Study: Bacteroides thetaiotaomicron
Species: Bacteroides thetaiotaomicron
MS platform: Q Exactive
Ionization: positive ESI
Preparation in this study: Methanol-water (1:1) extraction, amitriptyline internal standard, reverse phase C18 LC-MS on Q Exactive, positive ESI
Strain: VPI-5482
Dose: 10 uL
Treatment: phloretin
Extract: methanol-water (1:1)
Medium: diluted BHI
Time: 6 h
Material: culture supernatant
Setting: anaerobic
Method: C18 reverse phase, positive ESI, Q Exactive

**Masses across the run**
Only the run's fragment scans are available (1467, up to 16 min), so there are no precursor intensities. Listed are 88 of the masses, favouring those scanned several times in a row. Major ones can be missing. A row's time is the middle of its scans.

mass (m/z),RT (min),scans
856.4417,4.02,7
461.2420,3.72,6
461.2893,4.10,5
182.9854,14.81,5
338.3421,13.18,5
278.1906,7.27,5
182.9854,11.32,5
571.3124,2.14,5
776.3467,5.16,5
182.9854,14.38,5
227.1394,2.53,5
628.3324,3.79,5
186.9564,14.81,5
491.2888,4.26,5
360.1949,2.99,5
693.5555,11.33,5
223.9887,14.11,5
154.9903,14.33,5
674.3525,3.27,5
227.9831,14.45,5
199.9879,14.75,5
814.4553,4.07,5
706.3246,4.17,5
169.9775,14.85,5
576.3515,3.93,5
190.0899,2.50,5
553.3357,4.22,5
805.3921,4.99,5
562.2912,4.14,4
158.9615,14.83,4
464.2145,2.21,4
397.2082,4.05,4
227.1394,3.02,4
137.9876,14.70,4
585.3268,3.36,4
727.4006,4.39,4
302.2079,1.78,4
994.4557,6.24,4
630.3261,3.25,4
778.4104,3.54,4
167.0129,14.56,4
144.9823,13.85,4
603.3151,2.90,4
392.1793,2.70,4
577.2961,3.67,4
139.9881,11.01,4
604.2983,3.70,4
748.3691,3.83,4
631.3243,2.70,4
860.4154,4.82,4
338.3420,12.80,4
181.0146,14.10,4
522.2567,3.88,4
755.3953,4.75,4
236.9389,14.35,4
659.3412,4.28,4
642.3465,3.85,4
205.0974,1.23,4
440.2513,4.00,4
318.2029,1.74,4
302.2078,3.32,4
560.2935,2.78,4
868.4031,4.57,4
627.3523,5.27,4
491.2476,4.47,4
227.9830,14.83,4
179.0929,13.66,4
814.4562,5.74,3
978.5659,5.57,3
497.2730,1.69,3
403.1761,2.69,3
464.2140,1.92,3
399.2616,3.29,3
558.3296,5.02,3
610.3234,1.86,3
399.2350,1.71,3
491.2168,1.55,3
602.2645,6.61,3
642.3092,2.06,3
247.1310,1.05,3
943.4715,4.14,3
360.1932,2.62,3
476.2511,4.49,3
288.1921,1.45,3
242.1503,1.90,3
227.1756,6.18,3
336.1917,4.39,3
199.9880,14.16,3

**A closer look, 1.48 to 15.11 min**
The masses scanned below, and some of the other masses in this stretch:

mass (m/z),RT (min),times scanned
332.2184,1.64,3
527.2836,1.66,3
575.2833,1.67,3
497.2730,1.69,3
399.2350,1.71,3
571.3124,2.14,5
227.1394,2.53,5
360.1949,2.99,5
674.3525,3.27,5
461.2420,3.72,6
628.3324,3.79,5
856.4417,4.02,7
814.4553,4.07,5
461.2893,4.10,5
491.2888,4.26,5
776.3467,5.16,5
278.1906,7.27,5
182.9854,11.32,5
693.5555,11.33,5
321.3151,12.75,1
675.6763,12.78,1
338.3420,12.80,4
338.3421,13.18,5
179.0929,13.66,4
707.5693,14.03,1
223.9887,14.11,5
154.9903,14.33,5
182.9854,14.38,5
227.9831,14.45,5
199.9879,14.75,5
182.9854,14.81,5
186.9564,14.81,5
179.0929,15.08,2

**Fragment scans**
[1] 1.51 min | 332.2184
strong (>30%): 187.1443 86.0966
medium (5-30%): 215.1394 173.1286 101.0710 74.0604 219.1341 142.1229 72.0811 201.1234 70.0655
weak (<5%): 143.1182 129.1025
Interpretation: C15H30N3O5+; most likely C15H29N3O5 as [M+H]+. No structure assigned. Estimated probability 0.97.
Peaks:
- 70.0655 C4H8N+
- 72.0811 C4H10N+
- 74.0604 C3H8NO+
- 86.0966 C5H12N+
- 101.0710 C4H9N2O+
- 129.1025 C6H13N2O+
- 142.1229 C8H16NO+
- 143.1182 C7H15N2O+
- 173.1286 C8H17N2O2+
- 187.1443 C9H19N2O2+
- 201.1234 C9H17N2O3+
- 215.1394 C10H19N2O3+
- 219.1341 C9H19N2O4+
Candidates for C15H29N3O5 [M+H]+, with the chance of each:
- Thr-Val-Leu, CC(C)CC(NC(=O)C(NC(=O)C(N)C(C)O)C(C)C)C(=O)O: 20%
- Thr-Val-Ile, CCC(C)C(NC(=O)C(NC(=O)C(N)C(C)O)C(C)C)C(=O)O: 14%
- other: 66%

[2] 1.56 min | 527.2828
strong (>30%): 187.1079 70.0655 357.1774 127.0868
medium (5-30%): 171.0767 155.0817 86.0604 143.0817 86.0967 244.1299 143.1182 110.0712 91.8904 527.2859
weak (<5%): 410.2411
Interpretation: C23H39N6O8+; most likely C23H38N6O8 as [M+H]+. No structure assigned. Estimated probability 0.87.
Peaks:
- 70.0655 C4H8N+
- 86.0604 C4H8NO+
- 86.0967 C5H12N+
- 110.0712 C5H8N3+
- 127.0868 C6H11N2O+
- 143.0817 C6H11N2O2+
- 143.1182 C7H15N2O+
- 155.0817 C7H11N2O2+
- 171.0767 C7H11N2O3+
- 187.1079 C8H15N2O3+
- 244.1299 C10H18N3O4+
- 357.1774 C15H25N4O6+
- 410.2411 C19H32N5O5+
- 527.2859 precursor

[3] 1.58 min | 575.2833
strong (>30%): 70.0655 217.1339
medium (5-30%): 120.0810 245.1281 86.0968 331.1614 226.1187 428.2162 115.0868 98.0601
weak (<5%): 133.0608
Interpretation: [M+H]+ of C27H38N6O8; probably NC(=O)CCC(NC(=O)C1CCCN1C(=O)C1CCCN1C(=O)C(N)Cc1ccccc1)C(=O)NC(CO)C(=O)O or a near isomer. Estimated probability 0.73. Likely class: Polypeptides.
Peaks:
- 70.0655 C4H8N+
- 86.0968 C5H12N+
- 98.0601 C5H8NO+
- 115.0868 C5H11N2O+
- 120.0810 C8H10N+
- 133.0608 C4H9N2O3+
- 217.1339 C13H17N2O+
- 226.1187 C10H16N3O3+
- 245.1281 C14H17N2O2+
- 331.1614 C13H23N4O6+

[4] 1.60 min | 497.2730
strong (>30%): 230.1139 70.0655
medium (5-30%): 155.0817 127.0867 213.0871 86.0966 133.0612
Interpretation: [M+H]+ of C22H36N6O7; a weak lead is CCC(C)C(NC(=O)C1CCCN1C(=O)CN)C(=O)N1CCCC1C(=O)NC(CC(N)=O)C(=O)O or something close to it. Estimated probability 0.52. Likely class: Polypeptides.
Peaks:
- 70.0655 C4H8N+
- 86.0966 C5H12N+
- 127.0867 C6H11N2O+
- 133.0612 C4H9N2O3+
- 155.0817 C7H11N2O2+
- 213.0871 C9H13N2O4+
- 230.1139 C9H16N3O4+
Candidates for C22H36N6O7 [M+H]+, with the chance of each:
- CCC(C)C(NC(=O)C1CCCN1C(=O)CN)C(=O)N1CCCC1C(=O)NC(CC(N)=O)C(=O)O: 20%
- CC(C)CC(NC(=O)C1CCCN1C(=O)CN)C(=O)N1CCCC1C(=O)NC(CC(N)=O)C(=O)O (in silico): 6%
- other: 74%

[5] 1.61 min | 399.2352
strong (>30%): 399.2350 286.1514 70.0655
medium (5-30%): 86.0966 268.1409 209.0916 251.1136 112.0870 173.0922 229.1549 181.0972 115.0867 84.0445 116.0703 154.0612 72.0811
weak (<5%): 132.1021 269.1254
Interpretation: Likely magnesium adduct ion: MgC18H35N2O6+. Estimated probability 0.51.

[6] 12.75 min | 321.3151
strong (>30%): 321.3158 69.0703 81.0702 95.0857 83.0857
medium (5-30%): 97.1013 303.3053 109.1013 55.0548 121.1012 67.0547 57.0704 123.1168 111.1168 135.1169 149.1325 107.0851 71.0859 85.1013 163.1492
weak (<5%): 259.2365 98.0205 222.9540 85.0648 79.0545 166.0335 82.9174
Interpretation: The ion is C22H41O+. Estimated probability 1.00. Likely class: Fatty Acyls. May be an in-source fragment.
Peaks:
- 55.0548 C4H7+
- 57.0704 C4H9+
- 67.0547 C5H7+
- 69.0703 C5H9+
- 71.0859 C5H11+
- 79.0545 C6H7+
- 81.0702 C6H9+
- 83.0857 C6H11+
- 85.0648 C5H9O+
- 85.1013 C6H13+
- 95.0857 C7H11+
- 97.1013 C7H13+
- 107.0851 C8H11+
- 109.1013 C8H13+
- 111.1168 C8H15+
- 121.1012 C9H13+
- 123.1168 C9H15+
- 135.1169 C10H15+
- 149.1325 C11H17+
- 163.1492 C12H19+
- 303.3053 C22H39+
- 321.3158 precursor

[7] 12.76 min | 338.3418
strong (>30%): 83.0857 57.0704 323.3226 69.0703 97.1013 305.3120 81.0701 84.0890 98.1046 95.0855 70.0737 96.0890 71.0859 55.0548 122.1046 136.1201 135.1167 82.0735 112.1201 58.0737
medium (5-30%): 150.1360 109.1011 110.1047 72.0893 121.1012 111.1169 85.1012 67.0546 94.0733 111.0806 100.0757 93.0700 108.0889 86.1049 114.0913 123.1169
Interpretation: The ion is C22H44NO+. May be an in-source fragment. Estimated probability 1.00.
Peaks:
- 55.0548 C4H7+
- 57.0704 C4H9+
- 67.0546 C5H7+
- 69.0703 C5H9+
- 71.0859 C5H11+
- 81.0701 C6H9+
- 83.0857 C6H11+
- 85.1012 C6H13+
- 93.0700 C7H9+
- 95.0855 C7H11+
- 97.1013 C7H13+
- 100.0757 C5H10NO+
- 109.1011 C8H13+
- 111.0806 C7H11O+
- 111.1169 C8H15+
- 114.0913 C6H12NO+
- 121.1012 C9H13+
- 123.1169 C9H15+
- 135.1167 C10H15+

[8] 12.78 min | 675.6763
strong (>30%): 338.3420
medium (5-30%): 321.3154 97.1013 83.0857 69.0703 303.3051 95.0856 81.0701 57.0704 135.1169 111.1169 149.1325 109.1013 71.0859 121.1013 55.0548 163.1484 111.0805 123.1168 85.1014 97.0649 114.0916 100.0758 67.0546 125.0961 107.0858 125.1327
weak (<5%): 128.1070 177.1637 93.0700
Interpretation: The ion is C44H87N2O2+. Estimated probability 0.99.
Peaks:
- 55.0548 C4H7+
- 57.0704 C4H9+
- 67.0546 C5H7+
- 69.0703 C5H9+
- 71.0859 C5H11+
- 81.0701 C6H9+
- 83.0857 C6H11+
- 85.1014 C6H13+
- 93.0700 C7H9+
- 95.0856 C7H11+
- 97.0649 C6H9O+
- 97.1013 C7H13+
- 100.0758 C5H10NO+
- 107.0858 C8H11+
- 109.1013 C8H13+
- 111.0805 C7H11O+
- 111.1169 C8H15+
- 114.0916 C6H12NO+
- 121.1013 C9H13+
- 123.1168 C9H15+
- 125.0961 C8H13O+
- 125.1327 C9H17+
- 128.1070 C7H14NO+
- 135.1169 C10H15+
- 149.1325 C11H17+
- 163.1484 C12H19+
- 177.1637 C13H21+
- 303.3051 C22H39+
- 321.3154 C22H41O+
- 338.3420 C22H44NO+

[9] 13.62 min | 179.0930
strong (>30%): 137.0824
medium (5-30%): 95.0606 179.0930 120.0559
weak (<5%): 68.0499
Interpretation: The ion is C8H11N4O+. Estimated probability 1.00.
Peaks:
- 68.0499 C4H6N+
- 95.0606 C5H7N2+
- 120.0559 C6H6N3+
- 137.0824 C6H9N4+
- 179.0930 precursor

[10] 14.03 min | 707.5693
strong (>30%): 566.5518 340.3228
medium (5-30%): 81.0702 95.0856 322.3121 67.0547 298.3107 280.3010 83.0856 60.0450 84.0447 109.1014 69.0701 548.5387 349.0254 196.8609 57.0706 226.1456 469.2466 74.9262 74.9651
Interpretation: C38H80N2O7P+; most likely C38H79N2O7P as [M+H]+. No structure assigned. Estimated probability 0.97. Likely class: Organic phosphoric acids and derivatives.
Peaks:
- 57.0706 C4H9+
- 60.0450 C2H6NO+
- 67.0547 C5H7+
- 69.0701 C5H9+
- 81.0702 C6H9+
- 83.0856 C6H11+
- 84.0447 C4H6NO+
- 95.0856 C7H11+
- 109.1014 C8H13+
- 280.3010 C19H38N+
- 298.3107 C19H40NO+
- 322.3121 C21H40NO+
- 548.5387 C36H70NO2+
- 566.5518 C36H72NO3+

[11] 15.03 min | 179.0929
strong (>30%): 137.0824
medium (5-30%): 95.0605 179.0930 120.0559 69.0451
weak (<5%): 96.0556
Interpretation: The ion is C8H11N4O+. Estimated probability 1.00.
Peaks:
- 69.0451 C3H5N2+
- 95.0605 C5H7N2+
- 96.0556 C4H6N3+
- 120.0559 C6H6N3+
- 137.0824 C6H9N4+
- 179.0930 precursor

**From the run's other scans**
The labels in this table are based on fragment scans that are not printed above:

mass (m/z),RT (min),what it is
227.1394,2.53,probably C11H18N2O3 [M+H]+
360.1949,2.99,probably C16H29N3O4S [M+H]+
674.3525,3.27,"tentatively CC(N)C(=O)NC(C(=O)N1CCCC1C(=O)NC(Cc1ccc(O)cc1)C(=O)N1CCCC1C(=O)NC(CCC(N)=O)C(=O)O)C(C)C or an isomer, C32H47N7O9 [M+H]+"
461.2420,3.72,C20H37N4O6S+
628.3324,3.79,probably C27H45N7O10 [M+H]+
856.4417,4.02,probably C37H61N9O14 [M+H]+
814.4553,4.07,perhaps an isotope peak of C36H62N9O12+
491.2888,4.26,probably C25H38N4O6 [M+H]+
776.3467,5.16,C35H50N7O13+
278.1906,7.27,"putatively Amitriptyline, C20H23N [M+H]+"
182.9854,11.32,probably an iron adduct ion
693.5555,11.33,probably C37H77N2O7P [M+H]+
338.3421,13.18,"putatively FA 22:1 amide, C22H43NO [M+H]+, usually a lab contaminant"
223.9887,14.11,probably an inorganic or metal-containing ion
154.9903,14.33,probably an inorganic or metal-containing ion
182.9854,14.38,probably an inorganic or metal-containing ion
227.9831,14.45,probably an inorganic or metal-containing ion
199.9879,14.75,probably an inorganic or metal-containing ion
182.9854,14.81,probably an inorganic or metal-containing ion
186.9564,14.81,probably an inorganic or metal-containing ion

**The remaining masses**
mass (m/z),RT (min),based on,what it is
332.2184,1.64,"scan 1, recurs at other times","probably C15H29N3O5 [M+H]+ (perhaps background, or a peak's tail)"
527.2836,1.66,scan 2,probably C23H38N6O8 [M+H]+
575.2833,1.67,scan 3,"likely NC(=O)CCC(NC(=O)C1CCCN1C(=O)C1CCCN1C(=O)C(N)Cc1ccccc1)C(=O)NC(CO)C(=O)O or an isomer, C27H38N6O8 [M+H]+"
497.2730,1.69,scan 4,"tentatively CCC(C)C(NC(=O)C1CCCN1C(=O)CN)C(=O)N1CCCC1C(=O)NC(CC(N)=O)C(=O)O or an isomer, C22H36N6O7 [M+H]+"
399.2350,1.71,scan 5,probably a magnesium adduct ion
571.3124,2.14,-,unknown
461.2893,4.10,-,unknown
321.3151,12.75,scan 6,C22H41O+
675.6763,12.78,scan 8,C44H87N2O2+
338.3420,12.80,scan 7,C22H44NO+
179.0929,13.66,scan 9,C8H11N4O+
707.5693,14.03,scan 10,probably C38H79N2O7P [M+H]+
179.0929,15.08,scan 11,C8H11N4O+